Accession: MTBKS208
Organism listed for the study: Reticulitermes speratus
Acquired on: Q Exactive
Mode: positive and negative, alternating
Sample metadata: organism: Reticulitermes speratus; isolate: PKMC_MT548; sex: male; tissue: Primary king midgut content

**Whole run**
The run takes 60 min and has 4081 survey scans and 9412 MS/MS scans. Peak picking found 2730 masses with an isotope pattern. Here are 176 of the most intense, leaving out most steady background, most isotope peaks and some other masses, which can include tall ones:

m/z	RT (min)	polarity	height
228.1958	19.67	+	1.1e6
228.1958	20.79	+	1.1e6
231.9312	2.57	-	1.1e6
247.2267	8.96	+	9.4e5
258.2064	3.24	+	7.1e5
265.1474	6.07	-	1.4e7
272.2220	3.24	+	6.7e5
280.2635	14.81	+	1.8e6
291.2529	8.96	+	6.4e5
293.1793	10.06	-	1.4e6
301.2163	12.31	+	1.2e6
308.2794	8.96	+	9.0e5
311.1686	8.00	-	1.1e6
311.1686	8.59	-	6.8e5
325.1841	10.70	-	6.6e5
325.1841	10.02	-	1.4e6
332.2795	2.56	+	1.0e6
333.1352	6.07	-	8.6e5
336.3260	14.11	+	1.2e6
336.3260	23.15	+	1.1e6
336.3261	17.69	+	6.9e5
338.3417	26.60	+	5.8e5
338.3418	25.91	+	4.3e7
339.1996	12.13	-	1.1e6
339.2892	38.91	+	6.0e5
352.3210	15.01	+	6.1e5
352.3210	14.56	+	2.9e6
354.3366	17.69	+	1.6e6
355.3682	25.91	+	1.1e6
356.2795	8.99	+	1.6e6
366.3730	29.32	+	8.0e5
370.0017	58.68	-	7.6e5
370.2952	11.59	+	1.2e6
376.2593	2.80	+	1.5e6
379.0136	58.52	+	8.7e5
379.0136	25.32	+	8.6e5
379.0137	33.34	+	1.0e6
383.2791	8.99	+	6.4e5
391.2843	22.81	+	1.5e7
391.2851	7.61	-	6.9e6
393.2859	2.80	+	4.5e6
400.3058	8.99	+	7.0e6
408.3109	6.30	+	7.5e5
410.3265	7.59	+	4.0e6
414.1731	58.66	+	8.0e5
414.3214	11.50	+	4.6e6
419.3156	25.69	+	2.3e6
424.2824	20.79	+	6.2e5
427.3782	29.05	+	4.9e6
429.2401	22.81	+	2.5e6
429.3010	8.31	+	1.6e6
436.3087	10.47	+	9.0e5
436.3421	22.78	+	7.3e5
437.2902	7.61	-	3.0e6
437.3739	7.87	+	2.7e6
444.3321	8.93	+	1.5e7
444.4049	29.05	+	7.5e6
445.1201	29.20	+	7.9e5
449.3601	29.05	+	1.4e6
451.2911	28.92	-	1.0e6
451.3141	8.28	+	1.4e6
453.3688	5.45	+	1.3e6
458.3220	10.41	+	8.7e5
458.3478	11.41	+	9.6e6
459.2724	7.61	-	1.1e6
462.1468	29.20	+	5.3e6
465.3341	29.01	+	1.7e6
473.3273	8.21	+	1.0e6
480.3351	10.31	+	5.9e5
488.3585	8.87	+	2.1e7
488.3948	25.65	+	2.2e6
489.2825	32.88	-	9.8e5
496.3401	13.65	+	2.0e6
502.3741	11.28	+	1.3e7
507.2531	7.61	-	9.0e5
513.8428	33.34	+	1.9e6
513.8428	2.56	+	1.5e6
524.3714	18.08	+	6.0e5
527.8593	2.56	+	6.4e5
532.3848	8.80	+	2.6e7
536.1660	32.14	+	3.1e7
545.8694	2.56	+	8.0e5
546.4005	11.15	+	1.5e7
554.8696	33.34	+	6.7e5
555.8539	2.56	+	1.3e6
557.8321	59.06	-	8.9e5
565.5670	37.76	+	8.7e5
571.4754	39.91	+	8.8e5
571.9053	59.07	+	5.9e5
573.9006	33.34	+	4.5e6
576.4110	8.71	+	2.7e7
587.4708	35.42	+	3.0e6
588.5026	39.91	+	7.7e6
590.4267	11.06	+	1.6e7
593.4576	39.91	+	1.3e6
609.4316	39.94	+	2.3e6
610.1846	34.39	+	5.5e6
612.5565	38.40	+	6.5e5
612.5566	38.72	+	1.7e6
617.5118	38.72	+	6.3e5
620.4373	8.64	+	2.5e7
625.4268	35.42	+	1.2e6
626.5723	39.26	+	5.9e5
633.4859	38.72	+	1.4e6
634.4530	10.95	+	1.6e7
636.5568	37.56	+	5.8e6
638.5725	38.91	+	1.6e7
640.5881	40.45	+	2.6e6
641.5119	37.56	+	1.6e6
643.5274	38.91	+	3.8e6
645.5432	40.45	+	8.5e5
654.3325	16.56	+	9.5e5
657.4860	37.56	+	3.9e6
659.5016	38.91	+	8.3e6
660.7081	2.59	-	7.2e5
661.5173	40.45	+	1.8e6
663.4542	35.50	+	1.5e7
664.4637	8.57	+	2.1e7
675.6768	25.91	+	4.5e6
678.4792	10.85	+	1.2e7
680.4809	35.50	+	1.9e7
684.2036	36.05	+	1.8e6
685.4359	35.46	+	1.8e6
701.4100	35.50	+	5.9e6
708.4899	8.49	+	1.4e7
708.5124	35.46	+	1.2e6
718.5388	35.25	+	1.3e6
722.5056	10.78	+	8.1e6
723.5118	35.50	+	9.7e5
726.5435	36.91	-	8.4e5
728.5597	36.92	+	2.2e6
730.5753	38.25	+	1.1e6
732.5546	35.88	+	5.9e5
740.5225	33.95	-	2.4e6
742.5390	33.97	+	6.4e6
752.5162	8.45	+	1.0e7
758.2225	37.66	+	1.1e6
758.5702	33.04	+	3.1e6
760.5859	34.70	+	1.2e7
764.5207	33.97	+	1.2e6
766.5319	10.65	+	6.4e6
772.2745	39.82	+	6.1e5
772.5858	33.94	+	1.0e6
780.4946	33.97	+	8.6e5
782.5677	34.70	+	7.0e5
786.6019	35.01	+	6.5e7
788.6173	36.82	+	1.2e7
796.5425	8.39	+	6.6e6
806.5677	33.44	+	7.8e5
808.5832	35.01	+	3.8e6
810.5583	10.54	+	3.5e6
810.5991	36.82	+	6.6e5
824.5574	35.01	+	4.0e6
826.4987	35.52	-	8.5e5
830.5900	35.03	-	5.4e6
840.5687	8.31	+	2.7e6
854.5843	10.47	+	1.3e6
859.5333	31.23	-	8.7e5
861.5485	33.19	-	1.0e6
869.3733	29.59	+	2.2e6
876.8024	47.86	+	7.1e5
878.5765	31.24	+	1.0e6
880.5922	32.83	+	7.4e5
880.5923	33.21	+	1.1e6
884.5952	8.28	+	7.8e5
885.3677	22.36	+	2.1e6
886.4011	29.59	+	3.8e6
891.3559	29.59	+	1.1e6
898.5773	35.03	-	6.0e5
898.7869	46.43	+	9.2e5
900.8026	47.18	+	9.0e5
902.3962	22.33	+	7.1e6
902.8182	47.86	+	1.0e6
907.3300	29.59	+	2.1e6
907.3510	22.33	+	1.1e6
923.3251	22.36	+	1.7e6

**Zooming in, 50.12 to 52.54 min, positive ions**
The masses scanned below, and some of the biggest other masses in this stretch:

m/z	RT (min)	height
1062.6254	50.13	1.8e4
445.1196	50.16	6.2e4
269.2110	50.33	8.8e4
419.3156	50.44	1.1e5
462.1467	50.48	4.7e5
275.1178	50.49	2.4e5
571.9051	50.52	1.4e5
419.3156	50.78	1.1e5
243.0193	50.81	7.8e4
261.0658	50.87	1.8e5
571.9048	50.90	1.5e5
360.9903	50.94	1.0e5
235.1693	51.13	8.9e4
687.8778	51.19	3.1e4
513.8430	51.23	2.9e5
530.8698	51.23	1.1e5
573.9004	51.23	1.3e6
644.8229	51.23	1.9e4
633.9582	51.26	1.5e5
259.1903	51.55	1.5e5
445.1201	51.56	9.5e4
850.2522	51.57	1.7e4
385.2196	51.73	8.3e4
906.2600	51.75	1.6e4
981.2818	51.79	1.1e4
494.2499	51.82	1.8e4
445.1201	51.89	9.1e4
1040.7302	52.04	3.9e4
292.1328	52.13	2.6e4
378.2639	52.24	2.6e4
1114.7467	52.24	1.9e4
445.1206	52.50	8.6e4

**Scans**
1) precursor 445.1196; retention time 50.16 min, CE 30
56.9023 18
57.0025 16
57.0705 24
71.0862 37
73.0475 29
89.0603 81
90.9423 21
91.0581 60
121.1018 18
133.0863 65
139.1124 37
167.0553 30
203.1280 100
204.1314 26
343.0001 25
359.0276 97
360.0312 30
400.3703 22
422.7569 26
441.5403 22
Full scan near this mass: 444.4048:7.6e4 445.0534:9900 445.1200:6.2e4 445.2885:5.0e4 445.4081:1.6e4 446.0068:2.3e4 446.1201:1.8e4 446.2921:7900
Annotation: Probably not a sample metabolite as such: magnesium adduct ion, MgC18H21N4O8+. The spectrum may be mixed.

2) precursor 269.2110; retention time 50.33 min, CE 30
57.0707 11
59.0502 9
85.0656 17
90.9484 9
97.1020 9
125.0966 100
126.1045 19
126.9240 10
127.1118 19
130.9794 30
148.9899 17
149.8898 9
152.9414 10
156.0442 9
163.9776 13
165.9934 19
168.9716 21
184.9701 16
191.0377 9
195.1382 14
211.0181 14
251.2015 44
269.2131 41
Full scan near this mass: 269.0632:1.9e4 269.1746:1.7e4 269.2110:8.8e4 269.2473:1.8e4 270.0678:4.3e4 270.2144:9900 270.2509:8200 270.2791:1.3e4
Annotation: [M+H-H2O]+ of C16H30O4; best candidate, uncertain: 2,2,4-Trimethyl-1,3-pentadienol diisobutyrate, CC(C)C(=O)OCC(C)(C)C(OC(=O)C(C)C)C(C)C. Another ion of the same compound would help confirm this.
Annotated peaks: 57.0707: C4H9+; 59.0502: C3H7O+; 85.0656: C5H9O+ (C11H20O2 lost); 97.1020: C7H13+ (C9H16O3 lost); 125.0966: C8H13O+ (C8H16O2 lost); 127.1118: C8H15O+ (C8H14O2 lost); 195.1382: C12H19O2+ (C4H10O lost); 251.2015: C16H27O2+ (H2O lost); 269.2131: C16H29O3+ (precursor)

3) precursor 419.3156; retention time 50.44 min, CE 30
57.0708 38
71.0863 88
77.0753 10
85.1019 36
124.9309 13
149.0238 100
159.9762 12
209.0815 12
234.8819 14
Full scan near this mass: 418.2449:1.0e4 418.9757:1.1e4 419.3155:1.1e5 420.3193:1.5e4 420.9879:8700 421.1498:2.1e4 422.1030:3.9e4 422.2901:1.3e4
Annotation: Ion C26H43O4+, likely [M+H]+ of C26H42O4; structure open.
Annotated peaks: 57.0708: C4H9+; 71.0863: C5H11+; 85.1019: C6H13+; 149.0238: C8H5O3+; 209.0815: C11H13O4+

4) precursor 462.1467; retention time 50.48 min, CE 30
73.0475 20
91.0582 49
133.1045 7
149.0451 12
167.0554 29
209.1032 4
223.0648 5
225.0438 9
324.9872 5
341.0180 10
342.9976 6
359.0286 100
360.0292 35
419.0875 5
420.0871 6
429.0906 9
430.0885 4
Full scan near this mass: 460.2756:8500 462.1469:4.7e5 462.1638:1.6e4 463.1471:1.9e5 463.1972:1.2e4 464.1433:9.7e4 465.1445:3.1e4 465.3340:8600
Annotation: Reads as siloxane background ion.

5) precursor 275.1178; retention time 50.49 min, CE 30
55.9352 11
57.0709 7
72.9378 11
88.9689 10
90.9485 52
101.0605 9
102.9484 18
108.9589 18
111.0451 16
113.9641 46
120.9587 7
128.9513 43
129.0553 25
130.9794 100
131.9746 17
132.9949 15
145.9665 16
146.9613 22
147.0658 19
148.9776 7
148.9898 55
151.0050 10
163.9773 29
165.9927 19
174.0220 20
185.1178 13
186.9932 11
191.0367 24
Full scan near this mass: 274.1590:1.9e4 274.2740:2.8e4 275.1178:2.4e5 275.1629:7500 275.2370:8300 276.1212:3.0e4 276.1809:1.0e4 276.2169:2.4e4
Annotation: Probably not a sample metabolite as such: iron adduct ion, FeC11H25NO3+.

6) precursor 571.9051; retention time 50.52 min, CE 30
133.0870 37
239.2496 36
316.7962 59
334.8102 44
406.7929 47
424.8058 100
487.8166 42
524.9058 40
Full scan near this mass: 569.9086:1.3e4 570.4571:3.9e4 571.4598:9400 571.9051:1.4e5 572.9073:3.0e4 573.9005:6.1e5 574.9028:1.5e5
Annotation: Reads as inorganic or metal-containing ion.

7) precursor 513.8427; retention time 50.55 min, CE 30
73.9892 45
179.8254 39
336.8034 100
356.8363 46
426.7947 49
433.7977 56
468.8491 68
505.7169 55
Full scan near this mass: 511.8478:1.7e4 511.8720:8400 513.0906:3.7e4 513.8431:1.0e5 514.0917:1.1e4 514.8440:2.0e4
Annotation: Reads as inorganic or metal-containing ion.

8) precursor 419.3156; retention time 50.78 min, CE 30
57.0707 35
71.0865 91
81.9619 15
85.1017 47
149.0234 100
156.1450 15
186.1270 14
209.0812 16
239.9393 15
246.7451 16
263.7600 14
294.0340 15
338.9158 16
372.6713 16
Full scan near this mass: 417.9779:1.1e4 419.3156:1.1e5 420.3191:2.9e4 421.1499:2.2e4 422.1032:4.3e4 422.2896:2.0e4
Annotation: Ion C26H43O4+, likely [M+H]+ of C26H42O4; structure open.
Annotated peaks: 57.0707: C4H9+; 71.0865: C5H11+; 85.1017: C6H13+; 149.0234: C8H5O3+; 209.0812: C11H13O4+

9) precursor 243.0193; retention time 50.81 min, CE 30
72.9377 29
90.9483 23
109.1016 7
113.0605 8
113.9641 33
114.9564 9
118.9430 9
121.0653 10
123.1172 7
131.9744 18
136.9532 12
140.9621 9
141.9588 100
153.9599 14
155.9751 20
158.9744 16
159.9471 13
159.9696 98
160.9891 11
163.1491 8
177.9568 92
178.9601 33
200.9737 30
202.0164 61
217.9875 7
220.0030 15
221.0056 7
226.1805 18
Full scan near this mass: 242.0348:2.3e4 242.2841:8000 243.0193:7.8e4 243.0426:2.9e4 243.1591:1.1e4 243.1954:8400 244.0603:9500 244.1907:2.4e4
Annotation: Reads as inorganic or metal-containing ion.

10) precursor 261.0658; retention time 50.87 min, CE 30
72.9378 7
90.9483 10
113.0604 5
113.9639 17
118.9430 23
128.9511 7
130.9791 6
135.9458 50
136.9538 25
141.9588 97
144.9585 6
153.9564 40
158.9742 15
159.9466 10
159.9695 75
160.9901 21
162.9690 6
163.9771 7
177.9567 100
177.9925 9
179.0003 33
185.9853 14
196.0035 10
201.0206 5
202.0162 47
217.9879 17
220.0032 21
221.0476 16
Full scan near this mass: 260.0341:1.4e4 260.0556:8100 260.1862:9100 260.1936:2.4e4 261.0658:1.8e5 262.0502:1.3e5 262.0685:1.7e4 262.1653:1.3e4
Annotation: Probably not a sample metabolite as such: iron adduct ion, FeC9H19NO4+.

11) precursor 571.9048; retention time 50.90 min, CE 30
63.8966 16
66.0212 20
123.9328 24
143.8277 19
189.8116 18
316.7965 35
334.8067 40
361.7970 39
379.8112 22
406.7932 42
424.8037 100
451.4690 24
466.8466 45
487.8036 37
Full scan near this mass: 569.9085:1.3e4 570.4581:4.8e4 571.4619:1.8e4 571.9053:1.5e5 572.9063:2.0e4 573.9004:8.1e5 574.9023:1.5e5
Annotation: Reads as inorganic or metal-containing ion.

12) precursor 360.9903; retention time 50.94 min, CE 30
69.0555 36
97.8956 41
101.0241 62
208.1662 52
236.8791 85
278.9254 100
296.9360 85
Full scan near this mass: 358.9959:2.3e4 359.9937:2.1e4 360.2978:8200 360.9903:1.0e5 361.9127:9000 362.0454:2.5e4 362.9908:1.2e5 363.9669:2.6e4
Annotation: Reads as inorganic or metal-containing ion.

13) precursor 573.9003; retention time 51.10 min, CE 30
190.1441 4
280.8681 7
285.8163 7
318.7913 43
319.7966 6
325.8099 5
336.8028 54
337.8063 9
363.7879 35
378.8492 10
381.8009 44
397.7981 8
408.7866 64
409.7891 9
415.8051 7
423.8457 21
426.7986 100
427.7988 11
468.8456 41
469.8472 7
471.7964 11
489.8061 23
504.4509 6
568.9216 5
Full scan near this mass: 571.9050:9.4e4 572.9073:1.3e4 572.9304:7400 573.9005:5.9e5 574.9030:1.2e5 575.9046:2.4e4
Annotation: Reads as inorganic or metal-containing ion.

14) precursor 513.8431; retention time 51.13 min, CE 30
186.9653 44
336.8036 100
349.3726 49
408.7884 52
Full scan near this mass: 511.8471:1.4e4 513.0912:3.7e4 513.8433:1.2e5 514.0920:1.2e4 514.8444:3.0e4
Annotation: Reads as inorganic or metal-containing ion.

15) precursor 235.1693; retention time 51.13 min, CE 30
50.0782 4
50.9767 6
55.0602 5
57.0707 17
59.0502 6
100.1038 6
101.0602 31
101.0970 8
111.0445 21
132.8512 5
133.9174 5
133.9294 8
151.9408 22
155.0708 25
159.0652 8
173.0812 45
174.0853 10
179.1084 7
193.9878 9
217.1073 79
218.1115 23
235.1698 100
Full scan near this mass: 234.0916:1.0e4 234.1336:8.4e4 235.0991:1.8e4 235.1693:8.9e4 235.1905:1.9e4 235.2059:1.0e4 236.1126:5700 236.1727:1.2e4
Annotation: Best ion formula, uncertain: C15H23O2+. The call may need more than this one scan. Much of the strong signal is not assigned to this ion.

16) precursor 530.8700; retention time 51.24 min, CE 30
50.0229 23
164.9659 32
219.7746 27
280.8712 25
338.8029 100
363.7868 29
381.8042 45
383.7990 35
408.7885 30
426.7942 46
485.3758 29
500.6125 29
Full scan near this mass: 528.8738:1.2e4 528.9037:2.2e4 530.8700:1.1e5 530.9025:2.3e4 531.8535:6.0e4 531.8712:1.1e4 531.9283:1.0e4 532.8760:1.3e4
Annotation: Reads as inorganic or metal-containing ion.

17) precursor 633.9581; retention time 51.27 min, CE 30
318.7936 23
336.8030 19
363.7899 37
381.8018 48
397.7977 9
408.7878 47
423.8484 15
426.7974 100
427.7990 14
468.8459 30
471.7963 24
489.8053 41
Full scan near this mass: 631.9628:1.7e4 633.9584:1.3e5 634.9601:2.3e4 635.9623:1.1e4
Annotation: Reads as inorganic or metal-containing ion.

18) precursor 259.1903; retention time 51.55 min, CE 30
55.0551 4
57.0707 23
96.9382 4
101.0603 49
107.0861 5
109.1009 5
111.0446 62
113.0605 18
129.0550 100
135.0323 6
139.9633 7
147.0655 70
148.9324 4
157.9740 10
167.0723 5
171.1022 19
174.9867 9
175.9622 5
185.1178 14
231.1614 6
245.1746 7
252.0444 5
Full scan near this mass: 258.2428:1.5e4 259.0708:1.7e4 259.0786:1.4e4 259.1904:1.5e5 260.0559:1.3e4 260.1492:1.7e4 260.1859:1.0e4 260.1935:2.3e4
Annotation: [M+H]+ of C14H26O4; best candidate, uncertain: dibutyladipate, CCCCOC(=O)CCCCC(=O)OCCCC.
Annotated peaks: 55.0551: C4H7+; 57.0707: C4H9+; 101.0603: C5H9O2+ (C9H18O2 lost); 107.0861: C8H11+; 109.1009: C8H13+ (C6H14O4 lost); 111.0446: C6H7O2+; 113.0605: C6H9O2+ (C8H18O2 lost); 129.0550: C6H9O3+ (C8H18O lost); 147.0655: C6H11O4+ (C8H16 lost); 171.1022: C9H15O3+ (C5H12O lost); 185.1178: C10H17O3+ (C4H10O lost); 245.1746: C13H25O4+ (CH2 lost)
Ranked candidates for C14H26O4 [M+H]+: dibutyladipate, CCCCOC(=O)CCCCC(=O)OCCCC (0.54); Diisobutyl adipate, CC(C)COC(=O)CCCCC(=O)OCC(C)C (0.19); something else (0.27)

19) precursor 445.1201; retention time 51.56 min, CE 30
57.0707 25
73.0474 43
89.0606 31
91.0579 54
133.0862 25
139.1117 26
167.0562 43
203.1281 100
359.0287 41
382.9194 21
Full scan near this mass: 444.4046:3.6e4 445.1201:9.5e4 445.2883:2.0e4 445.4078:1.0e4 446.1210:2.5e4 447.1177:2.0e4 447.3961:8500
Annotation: Probably not a sample metabolite as such: magnesium adduct ion, MgC18H24NO9Na+.

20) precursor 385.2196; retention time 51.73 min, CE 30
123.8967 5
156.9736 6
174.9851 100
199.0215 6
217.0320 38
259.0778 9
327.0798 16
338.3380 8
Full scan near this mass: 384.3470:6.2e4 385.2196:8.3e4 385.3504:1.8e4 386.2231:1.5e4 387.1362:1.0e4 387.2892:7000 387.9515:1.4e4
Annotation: Tentative formulas, best first: C24H33O2S+, score 0.63; C18H34NaO7+, score 0.37. If C24H33O2S+: fragment formulas: 217.0320 C12H9O2S+, 199.0215 C12H7OS+. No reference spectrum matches.

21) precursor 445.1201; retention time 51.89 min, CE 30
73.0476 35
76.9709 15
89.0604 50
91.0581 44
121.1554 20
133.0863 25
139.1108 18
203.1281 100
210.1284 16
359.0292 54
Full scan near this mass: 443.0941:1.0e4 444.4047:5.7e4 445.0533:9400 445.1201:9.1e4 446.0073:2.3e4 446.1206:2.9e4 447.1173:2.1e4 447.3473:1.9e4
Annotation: Probably not a sample metabolite as such: magnesium adduct ion, MgC18H21N4O8+.

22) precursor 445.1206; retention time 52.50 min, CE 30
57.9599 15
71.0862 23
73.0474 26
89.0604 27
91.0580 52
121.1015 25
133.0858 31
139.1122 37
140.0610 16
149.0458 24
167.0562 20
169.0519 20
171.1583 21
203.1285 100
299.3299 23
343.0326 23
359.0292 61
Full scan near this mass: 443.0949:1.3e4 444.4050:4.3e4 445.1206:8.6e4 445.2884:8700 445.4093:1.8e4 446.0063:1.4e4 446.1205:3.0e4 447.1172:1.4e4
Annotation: Probably not a sample metabolite as such: magnesium adduct ion, MgC18H24NO9Na+.

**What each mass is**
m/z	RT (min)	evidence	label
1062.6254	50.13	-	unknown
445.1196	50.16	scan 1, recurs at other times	probably a magnesium adduct ion (perhaps background, or a peak's tail)
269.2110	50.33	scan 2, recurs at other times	tentatively 2,2,4-Trimethyl-1,3-pentadienol diisobutyrate, C16H30O4 [M+H-H2O]+, usually a lab contaminant (perhaps background, or a peak's tail)
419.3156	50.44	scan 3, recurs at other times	probably C26H42O4 [M+H]+ (perhaps background, or a peak's tail)
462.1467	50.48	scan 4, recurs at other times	probably a siloxane background ion (perhaps background, or a peak's tail)
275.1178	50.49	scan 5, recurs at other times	probably an iron adduct ion (perhaps background, or a peak's tail)
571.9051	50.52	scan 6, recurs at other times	probably an inorganic or metal-containing ion (perhaps background, or a peak's tail)
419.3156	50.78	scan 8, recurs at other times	probably C26H42O4 [M+H]+ (perhaps background, or a peak's tail)
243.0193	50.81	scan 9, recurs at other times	probably an inorganic or metal-containing ion (perhaps background, or a peak's tail)
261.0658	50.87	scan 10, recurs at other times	probably an iron adduct ion (perhaps background, or a peak's tail)
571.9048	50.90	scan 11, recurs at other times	probably an inorganic or metal-containing ion (perhaps background, or a peak's tail)
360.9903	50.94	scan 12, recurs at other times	probably an inorganic or metal-containing ion (perhaps background, or a peak's tail)
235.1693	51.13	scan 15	tentatively C15H23O2+ (the spectrum may be mixed)
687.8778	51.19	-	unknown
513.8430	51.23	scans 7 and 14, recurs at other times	probably an inorganic or metal-containing ion (perhaps background, or a peak's tail)
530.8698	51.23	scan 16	probably an inorganic or metal-containing ion
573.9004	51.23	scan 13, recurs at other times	probably an inorganic or metal-containing ion (perhaps background, or a peak's tail)
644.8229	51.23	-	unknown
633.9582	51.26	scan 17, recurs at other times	probably an inorganic or metal-containing ion (perhaps background, or a peak's tail)
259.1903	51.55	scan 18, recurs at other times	tentatively dibutyladipate, C14H26O4 [M+H]+, usually a lab contaminant (perhaps background, or a peak's tail)
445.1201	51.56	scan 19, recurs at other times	probably a magnesium adduct ion (perhaps background, or a peak's tail)
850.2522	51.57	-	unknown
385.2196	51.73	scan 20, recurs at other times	unknown (perhaps background, or a peak's tail)
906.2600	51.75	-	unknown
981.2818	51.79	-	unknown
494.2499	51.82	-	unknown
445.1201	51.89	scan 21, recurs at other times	probably a magnesium adduct ion (perhaps background, or a peak's tail)
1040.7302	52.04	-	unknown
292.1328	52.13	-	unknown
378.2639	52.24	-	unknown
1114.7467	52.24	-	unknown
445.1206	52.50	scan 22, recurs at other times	probably a magnesium adduct ion (perhaps background, or a peak's tail)